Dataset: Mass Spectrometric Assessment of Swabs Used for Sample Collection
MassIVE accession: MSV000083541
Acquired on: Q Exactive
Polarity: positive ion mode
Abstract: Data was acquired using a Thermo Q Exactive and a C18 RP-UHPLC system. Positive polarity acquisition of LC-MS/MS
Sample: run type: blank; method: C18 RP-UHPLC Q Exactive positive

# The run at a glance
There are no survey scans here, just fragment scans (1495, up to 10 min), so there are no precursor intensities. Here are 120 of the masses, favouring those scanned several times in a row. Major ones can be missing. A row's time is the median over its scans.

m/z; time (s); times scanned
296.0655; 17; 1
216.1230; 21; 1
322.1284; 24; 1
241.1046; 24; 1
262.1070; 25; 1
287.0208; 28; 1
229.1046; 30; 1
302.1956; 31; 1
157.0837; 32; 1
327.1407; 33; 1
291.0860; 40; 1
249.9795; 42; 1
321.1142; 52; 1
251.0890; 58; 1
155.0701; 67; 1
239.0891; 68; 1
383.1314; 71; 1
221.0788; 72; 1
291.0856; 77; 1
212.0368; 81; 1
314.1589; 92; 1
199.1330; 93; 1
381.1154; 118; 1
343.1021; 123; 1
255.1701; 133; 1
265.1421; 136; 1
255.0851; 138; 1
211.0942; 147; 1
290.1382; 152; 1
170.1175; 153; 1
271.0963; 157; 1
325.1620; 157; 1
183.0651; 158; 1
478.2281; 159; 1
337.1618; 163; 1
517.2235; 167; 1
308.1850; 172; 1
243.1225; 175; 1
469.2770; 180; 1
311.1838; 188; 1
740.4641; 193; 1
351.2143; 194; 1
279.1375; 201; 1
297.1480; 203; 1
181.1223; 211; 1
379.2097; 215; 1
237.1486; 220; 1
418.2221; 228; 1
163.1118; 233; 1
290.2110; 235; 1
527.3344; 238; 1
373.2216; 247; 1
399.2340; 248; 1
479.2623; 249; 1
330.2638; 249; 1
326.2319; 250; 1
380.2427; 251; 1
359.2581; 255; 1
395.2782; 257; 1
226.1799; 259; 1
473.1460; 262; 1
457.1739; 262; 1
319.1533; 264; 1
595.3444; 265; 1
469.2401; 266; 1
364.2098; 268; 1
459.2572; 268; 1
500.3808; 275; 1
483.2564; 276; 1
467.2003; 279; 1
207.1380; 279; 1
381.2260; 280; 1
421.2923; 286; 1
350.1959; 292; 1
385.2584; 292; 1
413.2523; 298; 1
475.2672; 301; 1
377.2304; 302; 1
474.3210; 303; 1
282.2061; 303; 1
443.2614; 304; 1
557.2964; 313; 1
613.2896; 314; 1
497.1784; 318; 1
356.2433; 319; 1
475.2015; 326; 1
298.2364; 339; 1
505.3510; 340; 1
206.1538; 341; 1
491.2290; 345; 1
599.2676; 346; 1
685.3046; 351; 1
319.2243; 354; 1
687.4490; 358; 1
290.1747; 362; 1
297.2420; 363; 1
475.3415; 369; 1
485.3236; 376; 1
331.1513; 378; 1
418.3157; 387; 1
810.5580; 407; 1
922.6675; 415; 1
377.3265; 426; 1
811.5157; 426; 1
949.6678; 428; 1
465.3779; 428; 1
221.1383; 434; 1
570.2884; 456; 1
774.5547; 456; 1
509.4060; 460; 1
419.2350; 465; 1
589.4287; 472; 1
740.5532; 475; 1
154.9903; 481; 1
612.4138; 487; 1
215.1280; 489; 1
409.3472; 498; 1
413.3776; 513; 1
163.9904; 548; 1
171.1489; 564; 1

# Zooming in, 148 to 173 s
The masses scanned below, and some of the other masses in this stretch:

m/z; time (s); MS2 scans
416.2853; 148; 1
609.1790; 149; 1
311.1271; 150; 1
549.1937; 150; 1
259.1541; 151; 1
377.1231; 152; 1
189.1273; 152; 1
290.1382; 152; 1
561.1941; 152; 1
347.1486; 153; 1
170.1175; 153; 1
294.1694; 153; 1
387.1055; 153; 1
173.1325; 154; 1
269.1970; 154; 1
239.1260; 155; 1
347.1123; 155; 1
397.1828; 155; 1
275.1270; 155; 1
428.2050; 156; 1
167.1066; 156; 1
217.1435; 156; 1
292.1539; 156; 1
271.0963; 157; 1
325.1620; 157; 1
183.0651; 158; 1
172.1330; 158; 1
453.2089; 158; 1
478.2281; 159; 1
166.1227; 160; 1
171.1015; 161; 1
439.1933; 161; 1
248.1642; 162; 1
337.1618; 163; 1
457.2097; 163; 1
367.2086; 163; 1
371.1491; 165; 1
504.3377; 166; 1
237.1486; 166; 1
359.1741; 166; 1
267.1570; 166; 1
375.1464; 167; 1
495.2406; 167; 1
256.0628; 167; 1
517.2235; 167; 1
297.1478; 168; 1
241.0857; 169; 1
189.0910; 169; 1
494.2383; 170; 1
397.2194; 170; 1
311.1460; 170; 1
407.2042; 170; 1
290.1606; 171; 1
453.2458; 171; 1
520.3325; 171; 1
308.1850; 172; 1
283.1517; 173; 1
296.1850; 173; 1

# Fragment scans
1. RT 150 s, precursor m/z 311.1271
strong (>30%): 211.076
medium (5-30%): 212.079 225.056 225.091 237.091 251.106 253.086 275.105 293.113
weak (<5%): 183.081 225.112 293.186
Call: Ion C19H19O4+, likely [M+H]+ of C19H18O4; structure open. (p = 0.78).
Structure candidates for C19H18O4 [M+H]+, most likely first: 11% O=C1CCc2ccc(O)c(c2)-c2cc(ccc2O)CCC(=O)C1 (in silico) | 6% O=C1C=CC(O)Cc2ccc(O)c(c2)-c2cc(ccc2O)CC1 | 83% none of these
Peak assignments: m/z 183.081 C13H11O+ | m/z 211.076 C14H11O2+ | m/z 225.056 C14H9O3+ | m/z 225.091 C15H13O2+ | m/z 237.091 C16H13O2+ | m/z 251.106 C17H15O2+ | m/z 253.086 C16H13O3+

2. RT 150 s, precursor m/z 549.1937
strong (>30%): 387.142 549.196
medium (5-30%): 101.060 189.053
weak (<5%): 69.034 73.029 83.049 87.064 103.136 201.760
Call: Best ion formula, uncertain: C25H34NaO12+. (p = 0.69).
Peak assignments: m/z 69.034 C4H5O+ | m/z 73.029 C3H5O2+ | m/z 83.049 C5H7O+ | m/z 101.060 C5H9O2+ | m/z 189.053 C9H10NaO3+ | m/z 387.142 C19H24NaO7+ | m/z 549.196 C25H34NaO12+ precursor

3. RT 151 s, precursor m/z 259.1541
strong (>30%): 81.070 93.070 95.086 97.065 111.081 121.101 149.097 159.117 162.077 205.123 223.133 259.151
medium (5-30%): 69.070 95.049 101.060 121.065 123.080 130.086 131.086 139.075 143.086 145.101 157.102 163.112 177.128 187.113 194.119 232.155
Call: Precursor loses 2 H2O to 223.133, 3 H2O to 205.123. Fragments with one fitting formula: 121.101 C9H13+, 111.081 C7H11O+, 101.060 C5H9O2+, 97.065 C6H9O+, 95.086 C7H11+, 95.049 C6H7O+, 93.070 C7H9+, 81.070 C6H9+, 69.070 C5H9+. No confident formula. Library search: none.

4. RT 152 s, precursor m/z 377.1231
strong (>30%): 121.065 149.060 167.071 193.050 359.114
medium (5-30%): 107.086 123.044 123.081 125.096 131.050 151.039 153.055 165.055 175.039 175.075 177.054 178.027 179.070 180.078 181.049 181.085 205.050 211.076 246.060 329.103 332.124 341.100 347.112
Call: Ion C19H21O8+, likely [M+H]+ of C19H20O8; structure open. (p = 0.82).
Peak assignments: m/z 107.086 C8H11+ | m/z 121.065 C8H9O+ | m/z 123.044 C7H7O2+ | m/z 131.050 C9H7O+ | m/z 149.060 C9H9O2+ | m/z 151.039 C8H7O3+ | m/z 153.055 C8H9O3+ | m/z 165.055 C9H9O3+ | m/z 167.071 C9H11O3+ | m/z 175.039 C10H7O3+ | m/z 175.075 C11H11O2+ | m/z 177.054 C10H9O3+ | m/z 178.027 C9H6O4+• | m/z 179.070 C10H11O3+ | m/z 180.078 C10H12O3+• | m/z 181.049 C9H9O4+ | m/z 181.085 C10H13O3+ | m/z 193.050 C10H9O4+ | m/z 205.050 C11H9O4+ | m/z 211.076 C14H11O2+ | m/z 329.103 C18H17O6+ | m/z 347.112 C18H19O7+ | m/z 359.114 C19H19O7+

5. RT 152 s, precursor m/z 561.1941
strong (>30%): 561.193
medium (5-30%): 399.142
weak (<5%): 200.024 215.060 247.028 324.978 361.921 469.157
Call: Best ion formula, uncertain: C26H34NaO12+. (p = 0.87).
Structure candidates for C26H34O12 [M+Na]+, most likely first: 14% Diosbulbinoside F, COC(=O)C1CC(O)CC2C1=C(OC1OC(CO)C(O)C(O)C1O)CC1C(=O)OC(c3ccoc3)CC12C | 86% none of these
Peak assignments: m/z 399.142 C20H24NaO7+ | m/z 561.193 C26H34NaO12+ precursor

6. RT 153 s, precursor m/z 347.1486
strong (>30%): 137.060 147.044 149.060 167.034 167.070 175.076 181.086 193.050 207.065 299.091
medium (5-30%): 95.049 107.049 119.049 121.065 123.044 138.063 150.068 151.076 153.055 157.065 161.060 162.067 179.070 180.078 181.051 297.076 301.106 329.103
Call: Ion formula C19H23O6+; adduct and structure open. A better scan would help confirm this. (p = 0.96).
Peak assignments: m/z 95.049 C6H7O+ | m/z 107.049 C7H7O+ | m/z 119.049 C8H7O+ | m/z 121.065 C8H9O+ | m/z 123.044 C7H7O2+ | m/z 137.060 C8H9O2+ | m/z 147.044 C9H7O2+ | m/z 149.060 C9H9O2+ | m/z 150.068 C9H10O2+• | m/z 151.076 C9H11O2+ | m/z 153.055 C8H9O3+ | m/z 157.065 C11H9O+ | m/z 161.060 C10H9O2+ | m/z 167.034 C8H7O4+ | m/z 167.070 C9H11O3+ | m/z 175.076 C11H11O2+ | m/z 179.070 C10H11O3+ | m/z 180.078 C10H12O3+• | m/z 181.086 C10H13O3+ | m/z 193.050 C10H9O4+ | m/z 207.065 C11H11O4+ | m/z 299.091 C17H15O5+ | m/z 301.106 C17H17O5+

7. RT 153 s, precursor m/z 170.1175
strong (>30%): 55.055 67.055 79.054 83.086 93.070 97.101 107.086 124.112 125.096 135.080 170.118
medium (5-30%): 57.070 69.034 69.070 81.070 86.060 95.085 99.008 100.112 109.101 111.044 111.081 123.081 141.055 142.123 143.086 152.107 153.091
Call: Ion formula C9H16NO2+; adduct and structure open. (p = 1.00).
Peak assignments: m/z 55.055 C4H7+ | m/z 57.070 C4H9+ | m/z 67.055 C5H7+ | m/z 69.034 C4H5O+ | m/z 69.070 C5H9+ | m/z 79.054 C6H7+ | m/z 81.070 C6H9+ | m/z 83.086 C6H11+ | m/z 86.060 C4H8NO+ | m/z 93.070 C7H9+ | m/z 95.085 C7H11+ | m/z 97.101 C7H13+ | m/z 100.112 C6H14N+ | m/z 107.086 C8H11+ | m/z 109.101 C8H13+ | m/z 111.044 C6H7O2+ | m/z 111.081 C7H11O+ | m/z 124.112 C8H14N+ | m/z 135.080 C9H11O+ | m/z 142.123 C8H16NO+ | m/z 152.107 C9H14NO+ | m/z 153.091 C9H13O2+ | m/z 170.118 C9H16NO2+ precursor

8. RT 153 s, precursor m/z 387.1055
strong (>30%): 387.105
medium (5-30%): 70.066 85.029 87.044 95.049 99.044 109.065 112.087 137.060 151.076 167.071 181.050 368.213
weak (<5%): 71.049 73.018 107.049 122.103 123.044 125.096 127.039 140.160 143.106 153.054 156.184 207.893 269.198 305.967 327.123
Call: Fragments with one fitting formula: 167.071 C9H11O3+, 143.106 C8H15O2+, 127.039 C6H7O3+, 123.044 C7H7O2+, 112.087 C5H10N3+, 109.065 C7H9O+, 99.044 C5H7O2+, 95.049 C6H7O+, 87.044 C4H7O2+, 85.029 C4H5O2+, 71.049 C4H7O+, 70.066 C4H8N+. Often a marker: 70.066 (proline immonium); isomers are possible. No confident formula. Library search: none.

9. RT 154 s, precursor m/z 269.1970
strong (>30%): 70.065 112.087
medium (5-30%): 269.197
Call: Best ion formula, uncertain: C13H25N4O2+. A better scan would help confirm this. (p = 0.69).
Peak assignments: m/z 70.065 C4H8N+ | m/z 112.087 C5H10N3+ | m/z 269.197 C13H25N4O2+ precursor

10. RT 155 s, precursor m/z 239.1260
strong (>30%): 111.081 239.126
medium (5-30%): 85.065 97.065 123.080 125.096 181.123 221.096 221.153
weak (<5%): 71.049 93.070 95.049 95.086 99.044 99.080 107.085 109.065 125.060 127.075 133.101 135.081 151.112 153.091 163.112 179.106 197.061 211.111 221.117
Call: Best ion formula, uncertain: C11H20NaO4+. Another ion of the same compound would help confirm this. (p = 0.69).
Peak assignments: m/z 71.049 C4H7O+ | m/z 85.065 C5H9O+ | m/z 93.070 C7H9+ | m/z 95.049 C6H7O+ | m/z 95.086 C7H11+ | m/z 97.065 C6H9O+ | m/z 99.044 C5H7O2+ | m/z 99.080 C6H11O+ | m/z 107.085 C8H11+ | m/z 109.065 C7H9O+ | m/z 111.081 C7H11O+ | m/z 125.060 C7H9O2+ | m/z 127.075 C7H11O2+ | m/z 133.101 C10H13+ | m/z 135.081 C9H11O+ | m/z 151.112 C10H15O+ | m/z 153.091 C9H13O2+ | m/z 163.112 C11H15O+ | m/z 179.106 C11H15O2+ | m/z 181.123 C11H17O2+ | m/z 239.126 C11H20NaO4+ precursor

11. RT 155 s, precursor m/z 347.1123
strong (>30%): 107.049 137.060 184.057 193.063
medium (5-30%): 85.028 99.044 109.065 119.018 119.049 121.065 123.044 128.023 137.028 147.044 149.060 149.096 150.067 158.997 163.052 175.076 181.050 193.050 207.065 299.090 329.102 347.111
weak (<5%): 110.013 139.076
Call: Ion C18H19O7+, likely [M+H]+ of C18H18O7; structure open. (p = 0.85).
Peak assignments: m/z 85.028 C4H5O2+ | m/z 99.044 C5H7O2+ | m/z 107.049 C7H7O+ | m/z 109.065 C7H9O+ | m/z 119.049 C8H7O+ | m/z 121.065 C8H9O+ | m/z 123.044 C7H7O2+ | m/z 137.060 C8H9O2+ | m/z 139.076 C8H11O2+ | m/z 147.044 C9H7O2+ | m/z 149.060 C9H9O2+ | m/z 149.096 C10H13O+ | m/z 175.076 C11H11O2+ | m/z 181.050 C9H9O4+ | m/z 193.050 C10H9O4+ | m/z 207.065 C11H11O4+ | m/z 299.090 C17H15O5+ | m/z 329.102 C18H17O6+ | m/z 347.111 C18H19O7+ precursor

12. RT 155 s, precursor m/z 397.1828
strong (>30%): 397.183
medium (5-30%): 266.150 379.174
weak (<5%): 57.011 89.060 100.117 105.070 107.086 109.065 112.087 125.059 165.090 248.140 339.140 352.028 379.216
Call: Best ion formula, uncertain: C18H30NaO8+. (p = 0.81).
Peak assignments: m/z 89.060 C4H9O2+ | m/z 105.070 C8H9+ | m/z 107.086 C8H11+ | m/z 109.065 C7H9O+ | m/z 125.059 C7H9O2+ | m/z 165.090 C10H13O2+ | m/z 339.140 C15H24NaO7+ | m/z 379.174 C18H28NaO7+ | m/z 397.183 C18H30NaO8+ precursor

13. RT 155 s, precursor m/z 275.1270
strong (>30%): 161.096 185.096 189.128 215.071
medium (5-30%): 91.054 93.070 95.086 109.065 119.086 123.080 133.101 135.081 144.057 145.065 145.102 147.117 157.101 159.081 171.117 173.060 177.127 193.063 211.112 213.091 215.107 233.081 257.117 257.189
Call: Best ion formula, uncertain: C16H19O4+. Another ion of the same compound would help confirm this. (p = 0.77).
Peak assignments: m/z 91.054 C7H7+ | m/z 93.070 C7H9+ | m/z 95.086 C7H11+ | m/z 109.065 C7H9O+ | m/z 119.086 C9H11+ | m/z 133.101 C10H13+ | m/z 135.081 C9H11O+ | m/z 145.065 C10H9O+ | m/z 145.102 C11H13+ | m/z 147.117 C11H15+ | m/z 157.101 C12H13+ | m/z 159.081 C11H11O+ | m/z 161.096 C11H13O+ | m/z 171.117 C13H15+ | m/z 173.060 C11H9O2+ | m/z 177.127 C12H17O+ | m/z 185.096 C13H13O+ | m/z 189.128 C13H17O+ | m/z 211.112 C15H15O+ | m/z 213.091 C14H13O2+ | m/z 215.071 C13H11O3+ | m/z 215.107 C14H15O2+ | m/z 233.081 C13H13O4+ | m/z 257.117 C16H17O3+

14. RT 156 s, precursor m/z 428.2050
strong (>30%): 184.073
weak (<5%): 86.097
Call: Tentatively the lipid LPC 9:1;O2 (C17H34NO9P, [M+H]+). (p = 0.50).
Peak assignments: m/z 86.097 C5H12N+ | m/z 184.073 C5H15NO4P+

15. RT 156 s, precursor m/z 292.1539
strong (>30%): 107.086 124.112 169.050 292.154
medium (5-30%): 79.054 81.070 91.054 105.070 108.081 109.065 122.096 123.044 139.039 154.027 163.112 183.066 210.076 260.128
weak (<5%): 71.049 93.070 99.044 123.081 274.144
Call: Ion formula C16H22NO4+; adduct and structure open. (p = 0.99).
Peak assignments: m/z 71.049 C4H7O+ | m/z 79.054 C6H7+ | m/z 81.070 C6H9+ | m/z 91.054 C7H7+ | m/z 93.070 C7H9+ | m/z 99.044 C5H7O2+ | m/z 105.070 C8H9+ | m/z 107.086 C8H11+ | m/z 108.081 C7H10N+ | m/z 109.065 C7H9O+ | m/z 122.096 C8H12N+ | m/z 123.044 C7H7O2+ | m/z 124.112 C8H14N+ | m/z 139.039 C7H7O3+ | m/z 163.112 C11H15O+ | m/z 169.050 C8H9O4+ | m/z 183.066 C9H11O4+ | m/z 210.076 C10H12NO4+ | m/z 260.128 C15H18NO3+ | m/z 274.144 C16H20NO3+ | m/z 292.154 C16H22NO4+ precursor

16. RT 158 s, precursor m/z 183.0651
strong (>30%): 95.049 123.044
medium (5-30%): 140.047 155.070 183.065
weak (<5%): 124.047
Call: Neutral formula C9H10O4 ([M+H]+); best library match Syringaldehyde, SMILES COc1cc(C=O)cc(OC)c1O.
Peak assignments: m/z 95.049 C6H7O+ | m/z 123.044 C7H7O2+ | m/z 140.047 C7H8O3+• | m/z 155.070 C8H11O3+ | m/z 183.065 C9H11O4+ precursor

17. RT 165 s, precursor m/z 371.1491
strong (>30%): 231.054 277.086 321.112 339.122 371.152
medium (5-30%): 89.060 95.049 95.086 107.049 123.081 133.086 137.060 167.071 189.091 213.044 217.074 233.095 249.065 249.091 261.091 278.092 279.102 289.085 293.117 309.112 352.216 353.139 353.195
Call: Precursor loses H2O to 353.139, CH4O to 339.122. Fragments with one fitting formula: 133.086 C6H13O3+, 107.049 C7H7O+, 95.086 C7H11+, 95.049 C6H7O+, 89.060 C4H9O2+. Often a marker: 89.060 (polyethylene glycol unit); isomers are possible. No confident formula. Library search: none.

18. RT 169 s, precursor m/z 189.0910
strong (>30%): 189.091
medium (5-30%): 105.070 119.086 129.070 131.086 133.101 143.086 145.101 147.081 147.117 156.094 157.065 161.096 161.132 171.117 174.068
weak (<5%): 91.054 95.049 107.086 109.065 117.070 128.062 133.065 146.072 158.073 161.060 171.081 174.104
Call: Ion formula C12H13O2+; adduct and structure open. A better scan would help confirm this. (p = 0.98).
Peak assignments: m/z 91.054 C7H7+ | m/z 95.049 C6H7O+ | m/z 105.070 C8H9+ | m/z 107.086 C8H11+ | m/z 109.065 C7H9O+ | m/z 117.070 C9H9+ | m/z 119.086 C9H11+ | m/z 128.062 C10H8+• | m/z 129.070 C10H9+ | m/z 131.086 C10H11+ | m/z 133.065 C9H9O+ | m/z 133.101 C10H13+ | m/z 143.086 C11H11+ | m/z 145.101 C11H13+ | m/z 147.081 C10H11O+ | m/z 157.065 C11H9O+ | m/z 158.073 C11H10O+• | m/z 161.060 C10H9O2+ | m/z 161.096 C11H13O+ | m/z 171.081 C12H11O+ | m/z 174.068 C11H10O2+• | m/z 189.091 C12H13O2+ precursor

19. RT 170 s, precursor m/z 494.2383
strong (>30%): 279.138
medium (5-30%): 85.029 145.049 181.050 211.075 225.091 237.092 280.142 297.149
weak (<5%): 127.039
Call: Ion C25H36NO9+, likely [M+NH4]+ of C25H32O9; structure open. Much of the strong signal is not assigned to this ion.

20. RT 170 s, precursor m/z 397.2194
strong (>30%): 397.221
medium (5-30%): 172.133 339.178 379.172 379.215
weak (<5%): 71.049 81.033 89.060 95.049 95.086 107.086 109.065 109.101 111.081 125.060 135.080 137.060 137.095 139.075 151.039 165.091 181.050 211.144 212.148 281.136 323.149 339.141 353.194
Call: Fragments with one fitting formula: 172.133 C9H18NO2+, 165.091 C10H13O2+, 137.060 C8H9O2+, 135.080 C9H11O+, 125.060 C7H9O2+, 111.081 C7H11O+, 109.101 C8H13+, 109.065 C7H9O+, 107.086 C8H11+, 95.086 C7H11+, 95.049 C6H7O+, 89.060 C4H9O2+, 81.033 C5H5O+, 71.049 C4H7O+. Often a marker: 89.060 (polyethylene glycol unit); isomers are possible. No confident formula. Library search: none.

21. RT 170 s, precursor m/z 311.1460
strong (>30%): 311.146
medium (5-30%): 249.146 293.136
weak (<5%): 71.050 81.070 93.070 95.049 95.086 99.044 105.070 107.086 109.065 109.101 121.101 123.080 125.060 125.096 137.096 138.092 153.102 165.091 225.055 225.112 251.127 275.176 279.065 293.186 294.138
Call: Ion C14H24NaO6+, likely [M+Na]+ of C14H24O6; structure open. (p = 0.92).
Structure candidates for C14H24O6 [M+Na]+, most likely first: 27% 3,10-dihydroxy-4,9-dimethyldodec-6-enedioic acid, CC(CC=CCC(C)C(O)CC(=O)O)C(O)CC(=O)O | 73% none of these
Peak assignments: m/z 71.050 C4H7O+ | m/z 81.070 C6H9+ | m/z 93.070 C7H9+ | m/z 95.049 C6H7O+ | m/z 95.086 C7H11+ | m/z 99.044 C5H7O2+ | m/z 105.070 C8H9+ | m/z 107.086 C8H11+ | m/z 109.065 C7H9O+ | m/z 109.101 C8H13+ | m/z 121.101 C9H13+ | m/z 125.060 C7H9O2+ | m/z 137.096 C9H13O+ | m/z 165.091 C10H13O2+ | m/z 225.112 C12H17O4+ | m/z 249.146 C13H22NaO3+ | m/z 293.136 C14H22NaO5+ | m/z 311.146 C14H24NaO6+ precursor

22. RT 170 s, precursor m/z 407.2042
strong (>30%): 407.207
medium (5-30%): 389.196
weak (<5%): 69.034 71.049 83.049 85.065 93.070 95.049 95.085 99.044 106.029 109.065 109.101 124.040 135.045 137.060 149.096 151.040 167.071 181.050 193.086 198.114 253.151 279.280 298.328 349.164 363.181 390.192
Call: Fragments with one fitting formula: 167.071 C9H11O3+, 149.096 C10H13O+, 124.040 C6H6NO2+, 109.101 C8H13+, 99.044 C5H7O2+, 95.085 C7H11+, 95.049 C6H7O+, 93.070 C7H9+, 85.065 C5H9O+, 83.049 C5H7O+, 71.049 C4H7O+, 69.034 C4H5O+. No confident formula. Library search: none.

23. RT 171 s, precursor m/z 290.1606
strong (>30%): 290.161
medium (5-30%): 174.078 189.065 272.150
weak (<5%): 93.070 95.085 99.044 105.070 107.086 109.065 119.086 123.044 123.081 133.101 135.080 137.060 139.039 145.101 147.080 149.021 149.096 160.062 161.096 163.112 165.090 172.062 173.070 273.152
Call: Precursor loses H2O to 272.150. Formula candidates: C14H20N5O2+ 0.75. If right, neutral C14H19N5O2, [M+H]+. Under C14H20N5O2+: assigned ions: 272.150 C14H18N5O+, 174.078 C8H8N5+, 172.062 C8H6N5+, 163.112 C11H15O+, 161.096 C11H13O+, 160.062 C7H6N5+, 149.096 C10H13O+, 147.080 C10H11O+, 145.101 C11H13+, 137.060 C8H9O2+, 135.080 C9H11O+, 133.101 C10H13+, 123.044 C7H7O2+, 119.086 C9H11+, 109.065 C7H9O+, 107.086 C8H11+, 105.070 C8H9+, 99.044 C5H7O2+, 95.085 C7H11+, 93.070 C7H9+. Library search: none.

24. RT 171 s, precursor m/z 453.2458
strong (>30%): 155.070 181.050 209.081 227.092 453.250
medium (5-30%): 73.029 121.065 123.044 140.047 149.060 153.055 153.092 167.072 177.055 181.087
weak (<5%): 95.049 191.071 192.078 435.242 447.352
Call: Fragments with one fitting formula: 155.070 C8H11O3+, 153.092 C9H13O2+, 153.055 C8H9O3+, 123.044 C7H7O2+, 121.065 C8H9O+, 95.049 C6H7O+, 73.029 C3H5O2+. No confident formula. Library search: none.

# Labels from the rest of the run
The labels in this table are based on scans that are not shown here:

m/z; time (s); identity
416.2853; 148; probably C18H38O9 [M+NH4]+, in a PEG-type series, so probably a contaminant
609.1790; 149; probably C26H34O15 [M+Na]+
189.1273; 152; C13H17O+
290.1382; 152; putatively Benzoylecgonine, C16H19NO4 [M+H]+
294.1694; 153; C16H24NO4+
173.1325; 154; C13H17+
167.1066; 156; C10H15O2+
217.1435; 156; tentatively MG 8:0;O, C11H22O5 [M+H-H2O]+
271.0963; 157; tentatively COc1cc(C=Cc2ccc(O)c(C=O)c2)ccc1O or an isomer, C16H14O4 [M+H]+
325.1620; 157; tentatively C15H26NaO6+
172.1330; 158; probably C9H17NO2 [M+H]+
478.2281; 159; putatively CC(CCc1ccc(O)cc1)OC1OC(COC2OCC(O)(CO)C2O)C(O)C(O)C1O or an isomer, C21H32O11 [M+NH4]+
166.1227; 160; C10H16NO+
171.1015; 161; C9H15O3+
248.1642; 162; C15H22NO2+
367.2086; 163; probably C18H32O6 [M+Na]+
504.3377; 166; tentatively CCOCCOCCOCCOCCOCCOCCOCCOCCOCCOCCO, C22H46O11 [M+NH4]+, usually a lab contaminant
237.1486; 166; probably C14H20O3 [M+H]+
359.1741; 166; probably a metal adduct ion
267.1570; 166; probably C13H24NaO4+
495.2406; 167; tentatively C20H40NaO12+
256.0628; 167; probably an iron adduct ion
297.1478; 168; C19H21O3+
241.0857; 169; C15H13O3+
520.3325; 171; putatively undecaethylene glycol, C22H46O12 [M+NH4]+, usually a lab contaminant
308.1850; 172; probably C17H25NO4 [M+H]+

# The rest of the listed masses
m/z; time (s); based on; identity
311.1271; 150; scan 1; probably C19H18O4 [M+H]+
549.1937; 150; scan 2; tentatively C25H34NaO12+
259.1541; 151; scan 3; no label
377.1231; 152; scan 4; probably C19H20O8 [M+H]+
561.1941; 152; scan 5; tentatively C26H34NaO12+
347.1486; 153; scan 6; probably C19H23O6+
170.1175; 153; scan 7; C9H16NO2+
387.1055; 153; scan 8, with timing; probably [2M+Na]+ of the molecule that gives 183.0651 (putatively Syringaldehyde)
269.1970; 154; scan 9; tentatively C13H25N4O2+
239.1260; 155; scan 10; tentatively C11H20NaO4+
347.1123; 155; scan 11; probably C18H18O7 [M+H]+
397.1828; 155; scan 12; tentatively C18H30NaO8+
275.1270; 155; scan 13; tentatively C16H19O4+
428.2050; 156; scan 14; tentatively LPC 9:1;O2, C17H34NO9P [M+H]+
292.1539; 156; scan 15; C16H22NO4+
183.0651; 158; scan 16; putatively Syringaldehyde, C9H10O4 [M+H]+
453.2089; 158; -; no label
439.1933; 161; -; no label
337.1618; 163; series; likely a PEG-type polymer or detergent, one of a series 44.026 Da apart in neutral mass
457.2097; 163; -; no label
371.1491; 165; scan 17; no label
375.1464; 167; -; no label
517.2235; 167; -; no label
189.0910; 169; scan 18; probably C12H13O2+
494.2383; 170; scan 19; probably C25H32O9 [M+NH4]+ (the spectrum may be mixed)
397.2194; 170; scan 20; no label
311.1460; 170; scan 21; probably C14H24O6 [M+Na]+
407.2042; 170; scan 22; no label
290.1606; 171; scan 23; no label
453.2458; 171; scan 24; no label
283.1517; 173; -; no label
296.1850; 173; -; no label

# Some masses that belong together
- At 158 s, 2 masses probably come from one molecule, putatively Syringaldehyde (C9H10O4): 183.0651 [M+H]+ and 387.1055 [2M+Na]+.